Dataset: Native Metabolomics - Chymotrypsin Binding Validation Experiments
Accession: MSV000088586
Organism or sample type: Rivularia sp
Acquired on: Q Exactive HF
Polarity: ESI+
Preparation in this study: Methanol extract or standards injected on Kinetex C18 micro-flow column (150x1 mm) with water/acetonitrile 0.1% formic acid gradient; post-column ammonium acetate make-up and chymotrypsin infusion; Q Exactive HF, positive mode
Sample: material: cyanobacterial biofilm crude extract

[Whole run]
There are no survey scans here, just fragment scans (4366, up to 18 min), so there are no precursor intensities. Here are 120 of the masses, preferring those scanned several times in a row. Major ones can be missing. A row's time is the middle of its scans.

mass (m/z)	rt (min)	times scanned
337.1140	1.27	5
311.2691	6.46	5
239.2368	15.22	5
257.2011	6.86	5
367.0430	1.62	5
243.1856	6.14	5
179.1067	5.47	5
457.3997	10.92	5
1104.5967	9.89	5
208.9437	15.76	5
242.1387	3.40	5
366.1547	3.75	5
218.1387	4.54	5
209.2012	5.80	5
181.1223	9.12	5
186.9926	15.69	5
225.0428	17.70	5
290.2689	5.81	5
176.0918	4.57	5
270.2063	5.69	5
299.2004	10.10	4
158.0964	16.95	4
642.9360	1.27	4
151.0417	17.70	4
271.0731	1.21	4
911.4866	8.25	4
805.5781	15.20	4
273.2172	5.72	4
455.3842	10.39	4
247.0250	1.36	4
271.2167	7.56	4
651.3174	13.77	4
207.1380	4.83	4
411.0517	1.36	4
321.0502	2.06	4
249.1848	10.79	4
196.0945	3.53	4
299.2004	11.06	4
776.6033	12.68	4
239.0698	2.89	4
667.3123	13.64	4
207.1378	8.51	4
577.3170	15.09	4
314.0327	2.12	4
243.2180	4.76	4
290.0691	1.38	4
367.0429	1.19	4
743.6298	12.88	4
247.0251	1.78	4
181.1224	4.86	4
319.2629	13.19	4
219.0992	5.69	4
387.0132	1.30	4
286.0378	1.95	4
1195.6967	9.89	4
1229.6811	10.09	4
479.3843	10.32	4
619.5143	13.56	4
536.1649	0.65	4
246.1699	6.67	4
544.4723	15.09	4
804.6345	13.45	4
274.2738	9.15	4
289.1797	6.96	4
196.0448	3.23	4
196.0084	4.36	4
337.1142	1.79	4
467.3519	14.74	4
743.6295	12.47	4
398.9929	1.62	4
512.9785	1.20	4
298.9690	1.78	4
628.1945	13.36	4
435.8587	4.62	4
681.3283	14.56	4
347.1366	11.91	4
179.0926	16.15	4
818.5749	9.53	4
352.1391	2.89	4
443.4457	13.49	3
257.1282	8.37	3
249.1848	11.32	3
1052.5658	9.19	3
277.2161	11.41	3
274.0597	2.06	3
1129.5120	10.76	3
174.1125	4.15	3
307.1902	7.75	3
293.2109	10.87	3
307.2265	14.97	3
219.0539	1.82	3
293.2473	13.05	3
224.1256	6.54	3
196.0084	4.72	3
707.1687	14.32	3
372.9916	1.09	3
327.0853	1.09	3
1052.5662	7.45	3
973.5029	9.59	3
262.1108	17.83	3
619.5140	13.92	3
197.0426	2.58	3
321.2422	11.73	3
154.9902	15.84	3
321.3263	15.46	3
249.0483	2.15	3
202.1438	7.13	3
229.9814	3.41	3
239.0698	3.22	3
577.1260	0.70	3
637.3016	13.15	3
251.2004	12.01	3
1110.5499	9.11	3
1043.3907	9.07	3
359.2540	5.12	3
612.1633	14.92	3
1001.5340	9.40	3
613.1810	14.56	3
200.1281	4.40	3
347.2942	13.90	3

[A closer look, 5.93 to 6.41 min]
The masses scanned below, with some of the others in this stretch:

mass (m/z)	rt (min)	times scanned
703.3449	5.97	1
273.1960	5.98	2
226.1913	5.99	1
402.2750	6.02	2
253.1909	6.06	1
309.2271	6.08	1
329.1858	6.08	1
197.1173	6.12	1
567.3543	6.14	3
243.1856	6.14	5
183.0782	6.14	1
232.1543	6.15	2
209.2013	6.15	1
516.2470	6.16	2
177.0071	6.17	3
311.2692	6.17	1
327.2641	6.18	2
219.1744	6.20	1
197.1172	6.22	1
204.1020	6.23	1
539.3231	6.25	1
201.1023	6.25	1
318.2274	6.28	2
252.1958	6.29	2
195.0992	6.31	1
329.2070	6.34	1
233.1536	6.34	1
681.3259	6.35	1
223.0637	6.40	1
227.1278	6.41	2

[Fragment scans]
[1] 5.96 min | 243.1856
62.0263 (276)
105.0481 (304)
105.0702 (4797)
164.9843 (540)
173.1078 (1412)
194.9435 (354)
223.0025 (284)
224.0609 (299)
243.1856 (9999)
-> Ion C16H23N2+, likely [M+H]+ of C16H22N2; structure open.
Peak formulas, by exact mass: 105.0702 = C8H9+ | 173.1078 = C11H13N2+ (C5H10 lost) | 243.1856 = C16H23N2+ (precursor)

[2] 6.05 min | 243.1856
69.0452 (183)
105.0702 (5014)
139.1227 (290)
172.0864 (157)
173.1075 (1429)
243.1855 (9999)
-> Ion C16H23N2+, likely [M]+ of C16H23N2; structure open.
Peak formulas, by exact mass: 105.0702 = C8H9+ | 139.1227 = C8H15N2+ | 173.1075 = C11H13N2+ (C5H10 lost) | 243.1855 = C16H23N2+ (precursor)
Ranked candidates for C16H23N2 [M]+: CCCCCn1cc[n+](CCc2ccccc2)c1 (in silico) 16% | other 84%

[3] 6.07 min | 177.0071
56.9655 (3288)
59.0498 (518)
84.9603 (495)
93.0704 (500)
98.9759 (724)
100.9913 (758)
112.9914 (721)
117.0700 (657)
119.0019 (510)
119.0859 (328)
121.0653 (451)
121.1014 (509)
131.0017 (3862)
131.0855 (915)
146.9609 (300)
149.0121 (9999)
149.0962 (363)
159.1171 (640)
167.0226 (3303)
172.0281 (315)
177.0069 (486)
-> Reads as calcium adduct ion (CaC4H9O5+).

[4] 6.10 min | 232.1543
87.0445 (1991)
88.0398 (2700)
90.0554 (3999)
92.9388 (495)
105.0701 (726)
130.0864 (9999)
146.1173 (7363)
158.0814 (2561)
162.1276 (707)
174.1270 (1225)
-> Ion formula C11H22NO4+; adduct and structure open.
Peak formulas, by exact mass: 87.0445 = C4H7O2+ | 88.0398 = C3H6NO2+ | 90.0554 = C3H8NO2+ | 105.0701 = C8H9+ | 130.0864 = C6H12NO2+ | 146.1173 = C7H16NO2+ (C4H6O2 lost) | 158.0814 = C7H12NO3+ (C4H10O lost)

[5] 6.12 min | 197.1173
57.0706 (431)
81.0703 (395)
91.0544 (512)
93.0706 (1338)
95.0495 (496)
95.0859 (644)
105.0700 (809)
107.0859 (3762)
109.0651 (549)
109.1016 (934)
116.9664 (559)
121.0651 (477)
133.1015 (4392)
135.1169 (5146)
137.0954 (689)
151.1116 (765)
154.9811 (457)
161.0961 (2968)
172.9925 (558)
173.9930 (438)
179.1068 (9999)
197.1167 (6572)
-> Putatively Loliolide (C11H16O3, [M+H]+): CC1(C)CC(O)CC2(C)OC(=O)C=C12.
Peak formulas, by exact mass: 81.0703 = C6H9+ | 91.0544 = C7H7+ | 93.0706 = C7H9+ | 95.0495 = C6H7O+ | 95.0859 = C7H11+ | 105.0700 = C8H9+ (C3H8O3 lost) | 107.0859 = C8H11+ (C3H6O3 lost) | 109.0651 = C7H9O+ (C4H8O2 lost) | 109.1016 = C8H13+ (C3H4O3 lost) | 121.0651 = C8H9O+ (C3H8O2 lost) | 133.1015 = C10H13+ (CH2O2 + H2O lost) | 135.1169 = C10H15+ (CH2O3 lost) | 151.1116 = C10H15O+ (CH2O2 lost) | 161.0961 = C11H13O+ (2 H2O lost) | 179.1068 = C11H15O2+ (H2O lost) | 197.1167 = C11H17O3+ (precursor)

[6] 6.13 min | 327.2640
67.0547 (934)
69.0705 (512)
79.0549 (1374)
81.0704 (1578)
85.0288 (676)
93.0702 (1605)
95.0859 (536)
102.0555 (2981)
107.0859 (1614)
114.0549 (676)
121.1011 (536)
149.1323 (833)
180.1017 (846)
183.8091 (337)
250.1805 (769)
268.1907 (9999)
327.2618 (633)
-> Ion formula C18H35N2O3+; adduct and structure open.
Peak formulas, by exact mass: 67.0547 = C5H7+ | 69.0705 = C5H9+ | 79.0549 = C6H7+ | 81.0704 = C6H9+ | 85.0288 = C4H5O2+ | 93.0702 = C7H9+ | 95.0859 = C7H11+ | 102.0555 = C4H8NO2+ | 107.0859 = C8H11+ | 114.0549 = C5H8NO2+ | 121.1011 = C9H13+ | 149.1323 = C11H17+ | 250.1805 = C15H24NO2+ | 268.1907 = C15H26NO3+ (C3H9N lost) | 327.2618 = C18H35N2O3+ (precursor)

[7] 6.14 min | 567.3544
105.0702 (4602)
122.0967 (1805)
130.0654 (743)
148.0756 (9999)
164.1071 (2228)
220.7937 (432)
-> Fragments with one fitting formula: 164.1071 C10H14NO+, 148.0756 C9H10NO+, 130.0654 C9H8N+, 122.0967 C8H12N+, 105.0702 C8H9+. No formula scored well. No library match.

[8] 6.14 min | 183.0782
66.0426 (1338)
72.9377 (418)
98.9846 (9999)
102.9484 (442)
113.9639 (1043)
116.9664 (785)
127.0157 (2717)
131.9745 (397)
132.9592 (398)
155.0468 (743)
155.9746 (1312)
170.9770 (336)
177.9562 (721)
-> Tentatively Triethyl phosphate, CCOP(=O)(OCC)OCC (C6H15O4P, [M+H]+). Likely class: Organic phosphoric acids and derivatives.
Peak formulas, by exact mass: 98.9846 = H4O4P+ (C6H12 lost) | 127.0157 = C2H8O4P+ (C4H8 lost) | 155.0468 = C4H12O4P+ (C2H4 lost)
Ranked candidates for C6H15O4P [M+H]+: Triethyl phosphate, CCOP(=O)(OCC)OCC 68% | other 32%

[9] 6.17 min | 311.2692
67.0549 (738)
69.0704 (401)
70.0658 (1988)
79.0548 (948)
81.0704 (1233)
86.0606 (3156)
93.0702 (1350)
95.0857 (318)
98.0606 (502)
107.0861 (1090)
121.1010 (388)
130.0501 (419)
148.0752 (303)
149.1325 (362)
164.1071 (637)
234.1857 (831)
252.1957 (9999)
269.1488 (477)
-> Ion formula C18H35N2O2+; adduct and structure open.
Peak formulas, by exact mass: 67.0549 = C5H7+ | 69.0704 = C5H9+ | 70.0658 = C4H8N+ | 79.0548 = C6H7+ | 81.0704 = C6H9+ | 86.0606 = C4H8NO+ | 93.0702 = C7H9+ | 98.0606 = C5H8NO+ | 107.0861 = C8H11+ | 164.1071 = C10H14NO+ | 234.1857 = C15H24NO+ | 252.1957 = C15H26NO2+ (C3H9N lost)

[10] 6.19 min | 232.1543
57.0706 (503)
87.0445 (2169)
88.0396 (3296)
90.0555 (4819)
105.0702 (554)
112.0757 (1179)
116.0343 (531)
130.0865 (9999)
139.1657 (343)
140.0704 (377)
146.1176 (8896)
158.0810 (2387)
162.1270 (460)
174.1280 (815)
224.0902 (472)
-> Ion formula C11H22NO4+; adduct and structure open.
Peak formulas, by exact mass: 57.0706 = C4H9+ | 87.0445 = C4H7O2+ | 88.0396 = C3H6NO2+ | 90.0555 = C3H8NO2+ | 105.0702 = C8H9+ | 112.0757 = C6H10NO+ | 116.0343 = C4H6NO3+ | 130.0865 = C6H12NO2+ | 146.1176 = C7H16NO2+ (C4H6O2 lost) | 158.0810 = C7H12NO3+ (C4H10O lost)

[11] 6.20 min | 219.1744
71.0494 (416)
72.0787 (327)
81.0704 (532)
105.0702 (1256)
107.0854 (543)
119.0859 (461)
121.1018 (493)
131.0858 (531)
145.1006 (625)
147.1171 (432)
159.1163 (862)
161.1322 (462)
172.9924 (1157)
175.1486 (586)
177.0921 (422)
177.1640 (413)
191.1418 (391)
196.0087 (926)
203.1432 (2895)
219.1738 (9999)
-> Ion formula C15H23O+; adduct and structure open.
Peak formulas, by exact mass: 71.0494 = C4H7O+ | 81.0704 = C6H9+ | 105.0702 = C8H9+ | 107.0854 = C8H11+ | 119.0859 = C9H11+ | 121.1018 = C9H13+ (C6H10O lost) | 131.0858 = C10H11+ (C5H12O lost) | 145.1006 = C11H13+ (C4H10O lost) | 147.1171 = C11H15+ (C4H8O lost) | 159.1163 = C12H15+ (C3H8O lost) | 161.1322 = C12H17+ (C3H6O lost) | 175.1486 = C13H19+ (C2H4O lost) | 177.1640 = C13H21+ (C2H2O lost) | 203.1432 = C14H19O+ (CH4 lost) | 219.1738 = C15H23O+ (precursor)

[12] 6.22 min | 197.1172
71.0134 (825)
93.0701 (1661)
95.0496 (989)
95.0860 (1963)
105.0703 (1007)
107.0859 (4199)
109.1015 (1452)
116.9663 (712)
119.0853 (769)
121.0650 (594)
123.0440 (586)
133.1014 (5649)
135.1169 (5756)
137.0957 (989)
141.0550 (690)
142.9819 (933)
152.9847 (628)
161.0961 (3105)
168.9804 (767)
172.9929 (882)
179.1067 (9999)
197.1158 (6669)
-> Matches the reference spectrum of Loliolide. Formula C11H16O3, ion [M+H]+, structure CC1(C)CC(O)CC2(C)OC(=O)C=C12.
Peak formulas, by exact mass: 93.0701 = C7H9+ | 95.0496 = C6H7O+ | 95.0860 = C7H11+ | 105.0703 = C8H9+ (C3H8O3 lost) | 107.0859 = C8H11+ (C3H6O3 lost) | 109.1015 = C8H13+ (C3H4O3 lost) | 119.0853 = C9H11+ (C2H6O3 lost) | 121.0650 = C8H9O+ (C3H8O2 lost) | 123.0440 = C7H7O2+ (C4H10O lost) | 133.1014 = C10H13+ (CH2O2 + H2O lost) | 135.1169 = C10H15+ (CH2O3 lost) | 137.0957 = C9H13O+ (C2H4O2 lost) | 161.0961 = C11H13O+ (2 H2O lost) | 179.1067 = C11H15O2+ (H2O lost) | 197.1158 = C11H17O3+ (precursor)

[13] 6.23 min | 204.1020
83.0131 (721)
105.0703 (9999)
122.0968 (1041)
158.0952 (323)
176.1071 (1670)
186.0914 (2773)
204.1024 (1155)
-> Ion C12H14NO2+, likely [M+H]+ of C12H13NO2; structure open.
Peak formulas, by exact mass: 83.0131 = C4H3O2+ | 105.0703 = C8H9+ (C4H5NO2 lost) | 122.0968 = C8H12N+ (C4H2O2 lost) | 176.1071 = C11H14NO+ (CO lost) | 186.0914 = C12H12NO+ (H2O lost) | 204.1024 = C12H14NO2+ (precursor)
Ranked candidates for C12H13NO2 [M+H]+: O=CC=CC(=O)NCCc1ccccc1 (in silico) 19% | other 81%

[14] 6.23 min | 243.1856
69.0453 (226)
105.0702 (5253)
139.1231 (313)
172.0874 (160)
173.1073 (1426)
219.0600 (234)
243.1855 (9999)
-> Ion C16H23N2+, likely [M]+ of C16H23N2; structure open.
Peak formulas, by exact mass: 69.0453 = C3H5N2+ | 105.0702 = C8H9+ | 139.1231 = C8H15N2+ | 173.1073 = C11H13N2+ (C5H10 lost) | 243.1855 = C16H23N2+ (precursor)
Ranked candidates for C16H23N2 [M]+: CCCCCn1cc[n+](CCc2ccccc2)c1 (in silico) 16% | other 84%

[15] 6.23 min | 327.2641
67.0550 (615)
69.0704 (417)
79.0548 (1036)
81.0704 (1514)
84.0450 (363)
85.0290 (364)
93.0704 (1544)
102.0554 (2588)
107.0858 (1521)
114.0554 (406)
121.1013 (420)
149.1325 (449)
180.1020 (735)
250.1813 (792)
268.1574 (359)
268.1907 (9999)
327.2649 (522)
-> Ion formula C18H35N2O3+; adduct and structure open.
Peak formulas, by exact mass: 67.0550 = C5H7+ | 69.0704 = C5H9+ | 79.0548 = C6H7+ | 81.0704 = C6H9+ | 93.0704 = C7H9+ | 102.0554 = C4H8NO2+ | 107.0858 = C8H11+ | 114.0554 = C5H8NO2+ | 121.1013 = C9H13+ | 149.1325 = C11H17+ | 250.1813 = C15H24NO2+ | 268.1907 = C15H26NO3+ (C3H9N lost) | 327.2649 = C18H35N2O3+ (precursor)

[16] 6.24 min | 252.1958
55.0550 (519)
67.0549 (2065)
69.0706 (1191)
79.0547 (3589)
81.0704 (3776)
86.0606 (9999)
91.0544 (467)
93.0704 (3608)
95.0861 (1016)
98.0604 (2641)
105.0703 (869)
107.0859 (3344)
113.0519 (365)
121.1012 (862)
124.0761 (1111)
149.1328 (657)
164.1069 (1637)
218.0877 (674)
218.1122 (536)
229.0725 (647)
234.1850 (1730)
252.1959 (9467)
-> Ion formula C15H26NO2+; adduct and structure open.
Peak formulas, by exact mass: 55.0550 = C4H7+ | 67.0549 = C5H7+ | 69.0706 = C5H9+ | 79.0547 = C6H7+ | 81.0704 = C6H9+ | 86.0606 = C4H8NO+ | 91.0544 = C7H7+ | 93.0704 = C7H9+ | 95.0861 = C7H11+ | 98.0604 = C5H8NO+ | 105.0703 = C8H9+ | 107.0859 = C8H11+ | 121.1012 = C9H13+ | 124.0761 = C7H10NO+ | 149.1328 = C11H17+ | 164.1069 = C10H14NO+ (C5H12O lost) | 234.1850 = C15H24NO+ (H2O lost) | 252.1959 = C15H26NO2+ (precursor)

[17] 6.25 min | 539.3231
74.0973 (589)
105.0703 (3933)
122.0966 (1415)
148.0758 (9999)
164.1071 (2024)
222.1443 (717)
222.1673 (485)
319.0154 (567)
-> Fragments with one fitting formula: 164.1071 C10H14NO+, 148.0758 C9H10NO+, 122.0966 C8H12N+, 105.0703 C8H9+. No formula scored well. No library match.

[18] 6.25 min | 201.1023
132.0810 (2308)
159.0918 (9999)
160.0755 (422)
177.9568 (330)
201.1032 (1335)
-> Ion formula C12H13N2O+; adduct and structure open.
Peak formulas, by exact mass: 132.0810 = C9H10N+ (C3H3NO lost) | 159.0918 = C10H11N2+ (C2H2O lost) | 160.0755 = C10H10NO+ (C2H3N lost) | 201.1032 = C12H13N2O+ (precursor)

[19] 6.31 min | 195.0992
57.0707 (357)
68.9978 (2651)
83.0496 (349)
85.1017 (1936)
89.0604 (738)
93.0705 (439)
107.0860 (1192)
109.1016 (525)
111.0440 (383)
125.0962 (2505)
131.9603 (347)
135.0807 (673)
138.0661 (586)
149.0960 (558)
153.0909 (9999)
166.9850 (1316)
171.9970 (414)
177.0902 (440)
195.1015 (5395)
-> Fragments with one fitting formula: 138.0661 C6H8N3O+, 125.0962 C8H13O+, 109.1016 C8H13+, 89.0604 C4H9O2+, 85.1017 C6H13+. Ranked ion formulas (unconfirmed): C9H16NaO3+ 0.20. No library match.

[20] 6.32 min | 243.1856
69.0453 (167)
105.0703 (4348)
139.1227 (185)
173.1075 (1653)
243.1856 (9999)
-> Ion C16H23N2+, likely [M]+ of C16H23N2; structure open.
Peak formulas, by exact mass: 105.0703 = C8H9+ | 139.1227 = C8H15N2+ | 173.1075 = C11H13N2+ (C5H10 lost) | 243.1856 = C16H23N2+ (precursor)
Ranked candidates for C16H23N2 [M]+: CCCCCn1cc[n+](CCc2ccccc2)c1 (in silico) 16% | other 84%

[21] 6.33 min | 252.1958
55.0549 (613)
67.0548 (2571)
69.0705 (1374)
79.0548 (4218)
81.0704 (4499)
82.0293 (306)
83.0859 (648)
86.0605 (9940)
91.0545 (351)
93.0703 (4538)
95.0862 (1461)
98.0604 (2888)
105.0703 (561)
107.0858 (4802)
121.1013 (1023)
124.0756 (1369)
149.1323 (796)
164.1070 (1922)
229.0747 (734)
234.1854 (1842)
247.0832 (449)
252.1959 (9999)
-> Ion formula C15H26NO2+; adduct and structure open.
Peak formulas, by exact mass: 55.0549 = C4H7+ | 67.0548 = C5H7+ | 69.0705 = C5H9+ | 79.0548 = C6H7+ | 81.0704 = C6H9+ | 83.0859 = C6H11+ | 86.0605 = C4H8NO+ | 93.0703 = C7H9+ | 95.0862 = C7H11+ | 98.0604 = C5H8NO+ | 105.0703 = C8H9+ | 107.0858 = C8H11+ | 121.1013 = C9H13+ | 124.0756 = C7H10NO+ | 149.1323 = C11H17+ | 164.1070 = C10H14NO+ (C5H12O lost) | 234.1854 = C15H24NO+ (H2O lost) | 252.1959 = C15H26NO2+ (precursor)

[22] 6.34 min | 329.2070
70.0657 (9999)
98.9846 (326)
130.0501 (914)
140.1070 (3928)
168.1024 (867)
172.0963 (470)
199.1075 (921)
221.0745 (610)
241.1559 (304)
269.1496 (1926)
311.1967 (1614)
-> Ion C16H29N2O5+, likely [M+H]+ of C16H28N2O5; structure open.
Peak formulas, by exact mass: 70.0657 = C4H8N+ | 130.0501 = C5H8NO3+ | 140.1070 = C8H14NO+ | 168.1024 = C9H14NO2+ | 199.1075 = C9H15N2O3+ | 269.1496 = C13H21N2O4+ (C3H8O lost) | 311.1967 = C16H27N2O4+ (H2O lost)

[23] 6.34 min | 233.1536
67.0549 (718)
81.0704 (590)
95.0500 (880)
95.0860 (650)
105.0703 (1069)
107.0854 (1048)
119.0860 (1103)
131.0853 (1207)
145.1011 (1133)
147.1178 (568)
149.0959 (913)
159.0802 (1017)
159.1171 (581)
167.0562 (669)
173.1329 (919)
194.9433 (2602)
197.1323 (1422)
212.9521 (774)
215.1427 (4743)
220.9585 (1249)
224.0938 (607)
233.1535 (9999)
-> Ion formula C15H21O2+; adduct and structure open.
Peak formulas, by exact mass: 67.0549 = C5H7+ | 81.0704 = C6H9+ | 95.0500 = C6H7O+ | 95.0860 = C7H11+ | 105.0703 = C8H9+ | 107.0854 = C8H11+ | 119.0860 = C9H11+ | 131.0853 = C10H11+ | 145.1011 = C11H13+ (C4H8O2 lost) | 147.1178 = C11H15+ (C4H6O2 lost) | 149.0959 = C10H13O+ (C5H8O lost) | 159.0802 = C11H11O+ (C4H10O lost) | 159.1171 = C12H15+ (C3H6O2 lost) | 173.1329 = C13H17+ (C2H4O2 lost) | 197.1323 = C15H17+ (2 H2O lost) | 215.1427 = C15H19O+ (H2O lost) | 233.1535 = C15H21O2+ (precursor)
Ranked candidates for C15H20O2 [M+H]+: C=C1C(=O)OC2CC3(C)CCCC(=C)C3CC12 12% | other 88%

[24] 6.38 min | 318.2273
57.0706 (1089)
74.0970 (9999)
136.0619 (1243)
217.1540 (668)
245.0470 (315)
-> Ranked ion formulas (unconfirmed): C16H32NO5+ 0.54. Top candidate: [M+H]+ of C16H31NO5. Under C16H32NO5+: fragment formulas: 74.0970 C4H12N+, 57.0706 C4H9+. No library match.

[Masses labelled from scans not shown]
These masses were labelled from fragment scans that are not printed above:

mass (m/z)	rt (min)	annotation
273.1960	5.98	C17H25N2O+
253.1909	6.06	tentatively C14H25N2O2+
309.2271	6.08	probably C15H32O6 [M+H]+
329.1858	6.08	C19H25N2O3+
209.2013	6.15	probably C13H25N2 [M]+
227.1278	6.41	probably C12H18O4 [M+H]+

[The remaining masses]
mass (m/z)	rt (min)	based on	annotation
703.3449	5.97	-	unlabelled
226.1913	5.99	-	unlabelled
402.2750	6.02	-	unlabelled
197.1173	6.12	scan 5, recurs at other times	putatively Loliolide, C11H16O3 [M+H]+ (perhaps background, or a peak's tail)
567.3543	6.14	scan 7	unlabelled
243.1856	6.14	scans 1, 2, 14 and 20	probably C16H22N2 [M+H]+
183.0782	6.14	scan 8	tentatively Triethyl phosphate, C6H15O4P [M+H]+, usually a lab contaminant
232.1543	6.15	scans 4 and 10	C11H22NO4+
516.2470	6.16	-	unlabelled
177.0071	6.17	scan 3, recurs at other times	probably a calcium adduct ion (perhaps background, or a peak's tail)
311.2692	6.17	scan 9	C18H35N2O2+
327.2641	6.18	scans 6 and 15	C18H35N2O3+
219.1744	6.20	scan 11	C15H23O+
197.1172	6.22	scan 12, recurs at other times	putatively Loliolide, C11H16O3 [M+H]+ (perhaps background, or a peak's tail)
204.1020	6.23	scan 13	probably C12H13NO2 [M+H]+
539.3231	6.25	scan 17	unlabelled
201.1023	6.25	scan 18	C12H13N2O+
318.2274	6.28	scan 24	unlabelled
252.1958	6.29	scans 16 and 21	C15H26NO2+
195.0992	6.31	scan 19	unlabelled
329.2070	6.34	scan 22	probably C16H28N2O5 [M+H]+
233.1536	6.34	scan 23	C15H21O2+
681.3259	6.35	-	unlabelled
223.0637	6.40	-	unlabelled